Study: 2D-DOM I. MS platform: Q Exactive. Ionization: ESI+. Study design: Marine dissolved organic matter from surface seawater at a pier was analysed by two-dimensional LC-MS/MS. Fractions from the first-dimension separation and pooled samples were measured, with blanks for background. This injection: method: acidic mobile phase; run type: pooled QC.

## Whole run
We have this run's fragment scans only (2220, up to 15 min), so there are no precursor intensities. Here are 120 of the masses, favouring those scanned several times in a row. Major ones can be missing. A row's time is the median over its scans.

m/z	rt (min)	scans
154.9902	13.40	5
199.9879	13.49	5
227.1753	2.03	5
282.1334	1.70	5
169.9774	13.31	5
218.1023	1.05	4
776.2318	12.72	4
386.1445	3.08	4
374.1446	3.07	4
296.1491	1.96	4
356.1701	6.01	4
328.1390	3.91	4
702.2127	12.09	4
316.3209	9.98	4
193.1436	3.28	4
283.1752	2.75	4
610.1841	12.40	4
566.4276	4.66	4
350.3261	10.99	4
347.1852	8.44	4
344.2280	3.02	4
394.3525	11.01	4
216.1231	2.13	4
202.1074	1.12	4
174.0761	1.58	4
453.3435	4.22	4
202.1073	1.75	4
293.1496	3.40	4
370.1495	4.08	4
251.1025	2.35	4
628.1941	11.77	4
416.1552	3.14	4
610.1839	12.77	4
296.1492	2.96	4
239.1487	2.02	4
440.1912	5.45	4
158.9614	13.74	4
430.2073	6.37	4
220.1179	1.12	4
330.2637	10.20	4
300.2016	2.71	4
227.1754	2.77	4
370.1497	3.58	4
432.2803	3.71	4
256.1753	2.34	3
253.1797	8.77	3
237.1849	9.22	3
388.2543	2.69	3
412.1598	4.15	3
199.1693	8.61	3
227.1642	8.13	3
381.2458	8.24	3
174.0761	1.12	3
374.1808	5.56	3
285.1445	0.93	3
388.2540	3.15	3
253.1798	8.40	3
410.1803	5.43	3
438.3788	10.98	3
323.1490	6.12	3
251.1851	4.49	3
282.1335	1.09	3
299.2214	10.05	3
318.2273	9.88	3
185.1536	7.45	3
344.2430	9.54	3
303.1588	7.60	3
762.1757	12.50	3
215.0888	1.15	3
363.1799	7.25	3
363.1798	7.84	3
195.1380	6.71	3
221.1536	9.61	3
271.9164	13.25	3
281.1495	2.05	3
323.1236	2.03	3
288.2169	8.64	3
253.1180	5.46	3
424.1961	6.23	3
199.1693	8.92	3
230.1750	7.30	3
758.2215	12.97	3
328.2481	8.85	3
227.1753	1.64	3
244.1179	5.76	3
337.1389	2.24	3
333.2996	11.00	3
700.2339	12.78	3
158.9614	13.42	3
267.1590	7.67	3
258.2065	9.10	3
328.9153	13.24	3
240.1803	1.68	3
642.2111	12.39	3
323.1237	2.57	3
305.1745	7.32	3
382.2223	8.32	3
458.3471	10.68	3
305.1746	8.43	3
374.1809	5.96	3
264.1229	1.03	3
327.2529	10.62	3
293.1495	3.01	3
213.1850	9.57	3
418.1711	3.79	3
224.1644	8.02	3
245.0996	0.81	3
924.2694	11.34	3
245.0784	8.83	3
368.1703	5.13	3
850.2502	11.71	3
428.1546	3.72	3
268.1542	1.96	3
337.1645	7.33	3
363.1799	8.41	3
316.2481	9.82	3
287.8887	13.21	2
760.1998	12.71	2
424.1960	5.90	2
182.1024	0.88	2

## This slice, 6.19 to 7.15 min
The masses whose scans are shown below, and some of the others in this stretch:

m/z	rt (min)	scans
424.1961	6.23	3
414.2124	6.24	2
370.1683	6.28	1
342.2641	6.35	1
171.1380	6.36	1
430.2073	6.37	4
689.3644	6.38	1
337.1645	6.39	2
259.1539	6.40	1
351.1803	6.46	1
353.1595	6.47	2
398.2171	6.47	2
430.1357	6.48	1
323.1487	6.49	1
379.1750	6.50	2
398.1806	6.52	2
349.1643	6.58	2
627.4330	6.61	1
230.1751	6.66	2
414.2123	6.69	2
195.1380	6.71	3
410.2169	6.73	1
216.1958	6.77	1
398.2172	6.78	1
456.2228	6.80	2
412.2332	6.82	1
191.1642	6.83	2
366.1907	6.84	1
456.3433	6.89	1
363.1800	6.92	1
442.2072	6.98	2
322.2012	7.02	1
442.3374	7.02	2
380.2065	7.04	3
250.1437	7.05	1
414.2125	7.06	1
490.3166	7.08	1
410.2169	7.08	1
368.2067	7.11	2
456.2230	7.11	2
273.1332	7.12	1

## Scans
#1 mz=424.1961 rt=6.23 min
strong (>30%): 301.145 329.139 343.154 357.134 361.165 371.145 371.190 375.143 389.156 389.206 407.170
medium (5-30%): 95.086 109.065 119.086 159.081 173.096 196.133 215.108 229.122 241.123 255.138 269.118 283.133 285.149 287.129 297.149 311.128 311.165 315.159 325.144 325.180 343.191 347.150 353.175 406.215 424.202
C21H30NO8+; most likely C21H26O8 as [M+NH4]+. No structure assigned. (p = 0.94).
Assigned peaks: 424.202 C21H30NO8+ precursor | 361.165 C20H25O6+ (CH5NO2 lost) | 357.134 C20H21O6+ | 347.150 C19H23O6+ (C2H7NO2 lost) | 343.154 C20H23O5+ | 329.139 C19H21O5+ | 325.144 C20H21O4+ | 311.165 C20H23O3+ | 311.128 C19H19O4+ | 301.145 C18H21O4+ | 297.149 C19H21O3+ | 287.129 C17H19O4+ | 285.149 C18H21O3+ | 283.133 C18H19O3+ | 255.138 C17H19O2+ | 241.123 C16H17O2+ | 215.108 C14H15O2+ | 196.133 C11H18NO2+ | 173.096 C12H13O+ | 159.081 C11H11O+ | 119.086 C9H11+ | 109.065 C7H9O+ | 95.086 C7H11+

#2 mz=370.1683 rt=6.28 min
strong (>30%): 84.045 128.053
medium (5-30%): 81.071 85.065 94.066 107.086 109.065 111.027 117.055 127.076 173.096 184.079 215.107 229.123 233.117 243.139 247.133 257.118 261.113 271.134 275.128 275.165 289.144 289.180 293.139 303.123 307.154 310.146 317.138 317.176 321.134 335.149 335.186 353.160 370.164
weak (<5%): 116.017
C18H28NO5S+; most likely C18H27NO5S as [M+H]+. No structure assigned. A better scan would help confirm this. (p = 0.78).
Assigned peaks: 307.154 C17H23O5+ (CH5NS lost) | 293.139 C16H21O5+ (C2H7NS lost) | 289.180 C18H25O3+ (H3NO2S lost) | 289.144 C17H21O4+ | 275.165 C17H23O3+ (CH5NO2S lost) | 275.128 C16H19O4+ | 271.134 C17H19O3+ | 261.113 C15H17O4+ | 257.118 C16H17O3+ | 247.133 C15H19O3+ | 243.139 C16H19O2+ | 229.123 C15H17O2+ | 215.107 C14H15O2+ | 184.079 C9H14NOS+ | 173.096 C12H13O+ | 128.053 C6H10NS+ | 127.076 C7H11O2+ | 117.055 C5H9O3+ | 116.017 C4H6NOS+ | 111.027 C6H7S+ | 109.065 C7H9O+ | 107.086 C8H11+ | 94.066 C6H8N+ | 85.065 C5H9O+ | 84.045 C4H6NO+ | 81.071 C6H9+

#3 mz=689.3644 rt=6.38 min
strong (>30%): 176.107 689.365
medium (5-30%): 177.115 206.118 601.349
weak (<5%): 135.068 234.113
Candidate ion formulas, none certain: C36H53N2O11+, score 0.28.

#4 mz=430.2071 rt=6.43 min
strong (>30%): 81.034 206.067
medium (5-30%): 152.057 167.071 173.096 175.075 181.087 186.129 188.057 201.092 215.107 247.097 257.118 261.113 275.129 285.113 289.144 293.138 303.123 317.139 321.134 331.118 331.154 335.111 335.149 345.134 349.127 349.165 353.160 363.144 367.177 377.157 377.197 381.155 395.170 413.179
Composition C20H32NO9+; not identified further. A better scan would help confirm this. (p = 0.95).
Assigned peaks: 381.155 C19H25O8+ | 363.144 C19H23O7+ | 353.160 C18H25O7+ (C2H7NO2 lost) | 349.165 C19H25O6+ | 345.134 C19H21O6+ | 335.149 C18H23O6+ | 331.154 C19H23O5+ | 331.118 C18H19O6+ | 321.134 C17H21O6+ | 317.139 C18H21O5+ | 303.123 C17H19O5+ | 289.144 C17H21O4+ | 285.113 C17H17O4+ | 215.107 C14H15O2+ | 206.067 C7H12NO6+ | 201.092 C13H13O2+ | 188.057 C7H10NO5+ | 186.129 C13H16N+ | 181.087 C10H13O3+ | 175.075 C11H11O2+ | 173.096 C12H13O+ | 167.071 C9H11O3+ | 81.034 C5H5O+

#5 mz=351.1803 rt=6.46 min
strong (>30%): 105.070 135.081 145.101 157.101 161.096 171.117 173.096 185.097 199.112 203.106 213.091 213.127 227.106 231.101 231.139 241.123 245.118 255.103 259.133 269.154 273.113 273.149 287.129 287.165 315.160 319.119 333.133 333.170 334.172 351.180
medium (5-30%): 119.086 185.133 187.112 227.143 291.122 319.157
C19H27O6+; most likely C19H26O6 as [M+H]+. No structure assigned. (p = 0.83).
Assigned peaks: 351.180 C19H27O6+ precursor | 333.170 C19H25O5+ (H2O lost) | 315.160 C19H23O4+ (2 H2O lost) | 287.165 C18H23O3+ (CH2O2 + H2O lost) | 287.129 C17H19O4+ | 273.149 C17H21O3+ (C2H6O3 lost) | 273.113 C16H17O4+ | 269.154 C18H21O2+ | 259.133 C16H19O3+ (C3H8O3 lost) | 255.103 C16H15O3+ | 245.118 C15H17O3+ | 241.123 C16H17O2+ | 231.139 C15H19O2+ | 231.101 C14H15O3+ | 227.143 C16H19O+ | 213.127 C15H17O+ | 199.112 C14H15O+ | 187.112 C13H15O+ | 185.133 C14H17+ | 185.097 C13H13O+ | 173.096 C12H13O+ | 171.117 C13H15+ | 161.096 C11H13O+ | 157.101 C12H13+ | 145.101 C11H13+ | 135.081 C9H11O+ | 119.086 C9H11+ | 105.070 C8H9+
Ranked candidates for C19H26O6 [M+H]+: 0.19 eurycomalide A, CC1CC(O)C(O)C2(C)C1=CC(=O)C1(C)C3C(=O)OC(C3C)C(O)C21 | 0.03 Paecilomycine A, C=C1CC2OC(=O)C(C)C2C(C)(CC(=O)O)C1CCC(C)=CC(=O)O | 0.78 none of these

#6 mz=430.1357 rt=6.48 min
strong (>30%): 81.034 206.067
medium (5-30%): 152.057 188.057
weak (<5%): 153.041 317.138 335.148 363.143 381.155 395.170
Low-mass fragments fit 81.034 C5H5O+.

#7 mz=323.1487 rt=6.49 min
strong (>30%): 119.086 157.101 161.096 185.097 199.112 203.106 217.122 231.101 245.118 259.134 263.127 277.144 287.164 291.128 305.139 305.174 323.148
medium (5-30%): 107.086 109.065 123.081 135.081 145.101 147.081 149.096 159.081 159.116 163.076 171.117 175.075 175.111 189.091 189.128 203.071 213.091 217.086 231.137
C17H23O6+; most likely C17H22O6 as [M+H]+. No structure assigned. (p = 0.88).
Assigned peaks: 323.148 C17H23O6+ precursor | 305.139 C17H21O5+ (H2O lost) | 277.144 C16H21O4+ (CH2O2 lost) | 259.134 C16H19O3+ (CH2O2 + H2O lost) | 245.118 C15H17O3+ (C2H6O3 lost) | 217.122 C14H17O2+ | 217.086 C13H13O3+ | 213.091 C14H13O2+ | 203.071 C12H11O3+ | 199.112 C14H15O+ | 189.128 C13H17O+ | 189.091 C12H13O2+ | 185.097 C13H13O+ | 175.111 C12H15O+ | 175.075 C11H11O2+ | 171.117 C13H15+ | 163.076 C10H11O2+ | 161.096 C11H13O+ | 159.116 C12H15+ | 159.081 C11H11O+ | 157.101 C12H13+ | 149.096 C10H13O+ | 147.081 C10H11O+ | 145.101 C11H13+ | 135.081 C9H11O+ | 123.081 C8H11O+ | 119.086 C9H11+ | 109.065 C7H9O+ | 107.086 C8H11+

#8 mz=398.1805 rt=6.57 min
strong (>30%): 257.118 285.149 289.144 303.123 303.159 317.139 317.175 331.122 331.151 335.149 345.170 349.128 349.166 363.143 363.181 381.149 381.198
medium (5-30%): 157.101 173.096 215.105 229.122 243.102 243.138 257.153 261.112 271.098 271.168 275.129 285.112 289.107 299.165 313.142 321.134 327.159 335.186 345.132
C19H28NO8+; most likely C19H24O8 as [M+NH4]+. No structure assigned. (p = 0.96).
Assigned peaks: 349.128 C18H21O7+ | 335.149 C18H23O6+ (CH5NO2 lost) | 321.134 C17H21O6+ (C2H7NO2 lost) | 317.139 C18H21O5+ | 303.159 C18H23O4+ (CH5NO4 lost) | 303.123 C17H19O5+ | 289.144 C17H21O4+ | 285.149 C18H21O3+ | 285.112 C17H17O4+ | 275.129 C16H19O4+ | 271.098 C16H15O4+ | 261.112 C15H17O4+ | 257.118 C16H17O3+ | 243.138 C16H19O2+ | 229.122 C15H17O2+ | 173.096 C12H13O+ | 157.101 C12H13+

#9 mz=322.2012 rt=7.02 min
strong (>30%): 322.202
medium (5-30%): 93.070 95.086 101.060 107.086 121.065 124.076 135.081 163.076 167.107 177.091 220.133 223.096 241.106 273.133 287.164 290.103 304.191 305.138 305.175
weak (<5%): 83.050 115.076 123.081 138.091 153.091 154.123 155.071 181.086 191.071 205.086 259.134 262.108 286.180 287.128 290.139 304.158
Composition C18H28NO4+; not identified further. (p = 0.99).
Assigned peaks: 322.202 C18H28NO4+ precursor | 305.175 C18H25O4+ (NH3 lost) | 304.191 C18H26NO3+ (H2O lost) | 287.164 C18H23O3+ (H2O + NH3 lost) | 286.180 C18H24NO2+ (2 H2O lost) | 259.134 C16H19O3+ | 223.096 C12H15O4+ (C6H13N lost) | 205.086 C12H13O3+ | 191.071 C11H11O3+ | 181.086 C10H13O3+ | 177.091 C11H13O2+ | 167.107 C10H15O2+ | 163.076 C10H11O2+ | 155.071 C8H11O3+ | 154.123 C9H16NO+ | 153.091 C9H13O2+ | 138.091 C8H12NO+ | 135.081 C9H11O+ | 124.076 C7H10NO+ | 123.081 C8H11O+ | 121.065 C8H9O+ | 115.076 C6H11O2+ | 107.086 C8H11+ | 101.060 C5H9O2+ | 95.086 C7H11+ | 93.070 C7H9+ | 83.050 C5H7O+

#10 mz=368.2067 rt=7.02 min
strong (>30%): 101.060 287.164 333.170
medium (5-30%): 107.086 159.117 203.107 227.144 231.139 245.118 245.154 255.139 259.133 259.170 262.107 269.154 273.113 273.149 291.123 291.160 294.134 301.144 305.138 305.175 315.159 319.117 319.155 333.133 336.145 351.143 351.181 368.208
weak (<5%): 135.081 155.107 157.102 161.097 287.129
C19H30NO6+; most likely C19H26O6 as [M+NH4]+. No structure assigned. (p = 0.92).
Assigned peaks: 368.208 C19H30NO6+ precursor | 351.181 C19H27O6+ (NH3 lost) | 333.170 C19H25O5+ (H2O + NH3 lost) | 319.155 C18H23O5+ | 315.159 C19H23O4+ (2 H2O + NH3 lost) | 305.175 C18H25O4+ (CH5NO2 lost) | 305.138 C17H21O5+ | 301.144 C18H21O4+ | 294.134 C15H20NO5+ (C4H10O lost) | 291.160 C17H23O4+ (C2H7NO2 lost) | 291.123 C16H19O5+ | 287.129 C17H19O4+ | 273.149 C17H21O3+ | 273.113 C16H17O4+ | 269.154 C18H21O2+ | 259.170 C17H23O2+ | 259.133 C16H19O3+ | 255.139 C17H19O2+ | 245.154 C16H21O2+ | 231.139 C15H19O2+ | 227.144 C16H19O+ | 203.107 C13H15O2+ | 161.097 C11H13O+ | 159.117 C12H15+ | 157.102 C12H13+ | 155.107 C9H15O2+ | 135.081 C9H11O+ | 107.086 C8H11+ | 101.060 C5H9O2+

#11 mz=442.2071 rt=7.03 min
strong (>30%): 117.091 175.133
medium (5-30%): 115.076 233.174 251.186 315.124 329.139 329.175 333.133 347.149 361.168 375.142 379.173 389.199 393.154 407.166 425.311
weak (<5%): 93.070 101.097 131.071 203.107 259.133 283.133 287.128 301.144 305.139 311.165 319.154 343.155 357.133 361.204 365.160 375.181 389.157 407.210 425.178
C21H32NO9+; most likely C21H28O9 as [M+NH4]+. No structure assigned. (p = 0.96).
Assigned peaks: 365.160 C19H25O7+ (C2H7NO2 lost) | 347.149 C19H23O6+ | 333.133 C18H21O6+ | 329.175 C20H25O4+ | 329.139 C19H21O5+ | 315.124 C18H19O5+ | 301.144 C18H21O4+ | 283.133 C18H19O3+ | 259.133 C16H19O3+ | 251.186 C12H27O5+ | 233.174 C12H25O4+ | 203.107 C13H15O2+ | 175.133 C9H19O3+ | 117.091 C6H13O2+ | 115.076 C6H11O2+ | 93.070 C7H9+

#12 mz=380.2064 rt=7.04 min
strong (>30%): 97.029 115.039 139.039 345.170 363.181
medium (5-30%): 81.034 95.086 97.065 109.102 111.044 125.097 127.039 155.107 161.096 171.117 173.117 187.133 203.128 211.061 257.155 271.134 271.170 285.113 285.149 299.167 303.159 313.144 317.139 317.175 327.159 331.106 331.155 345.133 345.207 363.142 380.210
C20H30NO6+; most likely C20H26O6 as [M+NH4]+. No structure assigned. (p = 0.95).
Assigned peaks: 380.210 C20H30NO6+ precursor | 363.181 C20H27O6+ (NH3 lost) | 345.170 C20H25O5+ (H2O + NH3 lost) | 331.155 C19H23O5+ | 327.159 C20H23O4+ (2 H2O + NH3 lost) | 317.175 C19H25O4+ (CH5NO2 lost) | 317.139 C18H21O5+ | 313.144 C19H21O4+ | 303.159 C18H23O4+ (C2H7NO2 lost) | 285.149 C18H21O3+ | 285.113 C17H17O4+ | 271.170 C18H23O2+ | 271.134 C17H19O3+ | 257.155 C17H21O2+ | 211.061 C10H11O5+ | 203.128 C10H19O4+ | 187.133 C10H19O3+ | 173.117 C9H17O3+ | 171.117 C13H15+ | 161.096 C11H13O+ | 155.107 C9H15O2+ | 139.039 C7H7O3+ | 127.039 C6H7O3+ | 125.097 C8H13O+ | 115.039 C5H7O3+ | 111.044 C6H7O2+ | 109.102 C8H13+ | 97.065 C6H9O+ | 97.029 C5H5O2+ | 95.086 C7H11+ | 81.034 C5H5O+

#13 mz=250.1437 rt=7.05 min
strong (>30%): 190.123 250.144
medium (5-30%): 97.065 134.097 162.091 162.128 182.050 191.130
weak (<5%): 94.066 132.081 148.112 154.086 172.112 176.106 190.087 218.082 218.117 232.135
Composition C14H20NO3+; not identified further. (p = 1.00).
Assigned peaks: 250.144 C14H20NO3+ precursor | 232.135 C14H18NO2+ (H2O lost) | 218.117 C13H16NO2+ (CH4O lost) | 191.130 C12H17NO+• | 190.123 C12H16NO+ (C2H4O2 lost) | 190.087 C11H12NO2+ (C3H8O lost) | 172.112 C12H14N+ (C2H6O3 lost) | 162.128 C11H16N+ (C3H4O3 lost) | 162.091 C10H12NO+ (C4H8O2 lost) | 148.112 C10H14N+ | 134.097 C9H12N+ | 97.065 C6H9O+ | 94.066 C6H8N+

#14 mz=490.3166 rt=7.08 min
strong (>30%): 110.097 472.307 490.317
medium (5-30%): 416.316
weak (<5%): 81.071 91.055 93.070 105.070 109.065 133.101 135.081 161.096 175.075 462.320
Composition C28H44NO6+; not identified further. (p = 1.00).
Assigned peaks: 490.317 C28H44NO6+ precursor | 472.307 C28H42NO5+ (H2O lost) | 416.316 C26H42NO3+ (C2H2O3 lost) | 110.097 C7H12N+ | 109.065 C7H9O+ | 93.070 C7H9+ | 81.071 C6H9+

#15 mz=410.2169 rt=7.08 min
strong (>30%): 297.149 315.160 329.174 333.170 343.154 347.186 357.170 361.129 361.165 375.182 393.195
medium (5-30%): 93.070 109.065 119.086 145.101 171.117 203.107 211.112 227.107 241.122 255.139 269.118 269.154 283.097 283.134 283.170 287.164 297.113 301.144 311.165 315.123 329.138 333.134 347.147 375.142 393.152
Mass differences fit H2O + NH3 to 375.182. Low-mass fragments fit 171.117 C13H15+, 145.101 C11H13+, 119.086 C9H11+, 109.065 C7H9O+, 93.070 C7H9+.

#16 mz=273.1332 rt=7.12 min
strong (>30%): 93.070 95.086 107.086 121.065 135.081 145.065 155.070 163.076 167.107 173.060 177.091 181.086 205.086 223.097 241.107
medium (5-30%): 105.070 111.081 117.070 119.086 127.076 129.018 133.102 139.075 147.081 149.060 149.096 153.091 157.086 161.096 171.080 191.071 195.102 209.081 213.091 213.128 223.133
C13H21O6+; most likely C13H20O6 as [M+H]+. No structure assigned. (p = 0.98).
Assigned peaks: 241.107 C12H17O5+ (CH4O lost) | 223.097 C12H15O4+ | 209.081 C11H13O4+ | 205.086 C12H13O3+ | 195.102 C11H15O3+ (C2H6O3 lost) | 191.071 C11H11O3+ | 181.086 C10H13O3+ (C3H8O3 lost) | 177.091 C11H13O2+ | 173.060 C11H9O2+ | 171.080 C12H11O+ | 167.107 C10H15O2+ | 163.076 C10H11O2+ | 161.096 C11H13O+ | 157.086 C8H13O3+ | 155.070 C8H11O3+ | 153.091 C9H13O2+ | 149.096 C10H13O+ | 149.060 C9H9O2+ | 147.081 C10H11O+ | 145.065 C10H9O+ | 139.075 C8H11O2+ | 135.081 C9H11O+ | 133.102 C10H13+ | 129.018 C5H5O4+ | 127.076 C7H11O2+ | 121.065 C8H9O+ | 119.086 C9H11+ | 117.070 C9H9+ | 111.081 C7H11O+ | 107.086 C8H11+ | 105.070 C8H9+ | 95.086 C7H11+ | 93.070 C7H9+

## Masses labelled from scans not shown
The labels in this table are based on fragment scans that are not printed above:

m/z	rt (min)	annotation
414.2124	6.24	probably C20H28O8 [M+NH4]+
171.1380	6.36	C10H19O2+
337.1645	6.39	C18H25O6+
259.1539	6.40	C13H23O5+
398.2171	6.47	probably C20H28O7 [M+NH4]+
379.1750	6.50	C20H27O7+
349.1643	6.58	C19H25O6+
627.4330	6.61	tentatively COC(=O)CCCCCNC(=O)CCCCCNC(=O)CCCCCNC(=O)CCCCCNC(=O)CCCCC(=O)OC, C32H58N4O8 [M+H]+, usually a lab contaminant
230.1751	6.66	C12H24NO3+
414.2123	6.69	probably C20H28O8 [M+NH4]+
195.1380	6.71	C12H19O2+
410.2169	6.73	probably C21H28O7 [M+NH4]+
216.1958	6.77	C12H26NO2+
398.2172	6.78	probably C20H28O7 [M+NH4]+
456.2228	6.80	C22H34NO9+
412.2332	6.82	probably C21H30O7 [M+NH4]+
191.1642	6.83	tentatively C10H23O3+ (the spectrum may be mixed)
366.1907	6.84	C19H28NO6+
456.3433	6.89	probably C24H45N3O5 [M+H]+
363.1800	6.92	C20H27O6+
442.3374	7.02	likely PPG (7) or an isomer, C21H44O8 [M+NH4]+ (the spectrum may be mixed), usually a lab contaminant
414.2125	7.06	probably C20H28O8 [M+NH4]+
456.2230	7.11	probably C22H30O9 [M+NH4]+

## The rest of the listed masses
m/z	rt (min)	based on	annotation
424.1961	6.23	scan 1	probably C21H26O8 [M+NH4]+
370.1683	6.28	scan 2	probably C18H27NO5S [M+H]+
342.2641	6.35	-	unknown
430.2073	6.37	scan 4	probably C20H32NO9+
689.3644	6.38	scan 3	unknown
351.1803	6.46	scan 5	probably C19H26O6 [M+H]+
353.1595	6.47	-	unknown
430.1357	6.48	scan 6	unknown
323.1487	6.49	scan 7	probably C17H22O6 [M+H]+
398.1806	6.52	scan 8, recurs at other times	probably C19H24O8 [M+NH4]+ (perhaps background, or a peak's tail)
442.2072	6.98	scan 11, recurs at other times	probably C21H28O9 [M+NH4]+ (perhaps background, or a peak's tail)
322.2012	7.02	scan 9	C18H28NO4+
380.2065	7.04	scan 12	probably C20H26O6 [M+NH4]+
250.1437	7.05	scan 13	C14H20NO3+
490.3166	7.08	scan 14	C28H44NO6+
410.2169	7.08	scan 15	unknown
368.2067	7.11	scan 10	probably C19H26O6 [M+NH4]+
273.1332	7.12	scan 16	probably C13H20O6 [M+H]+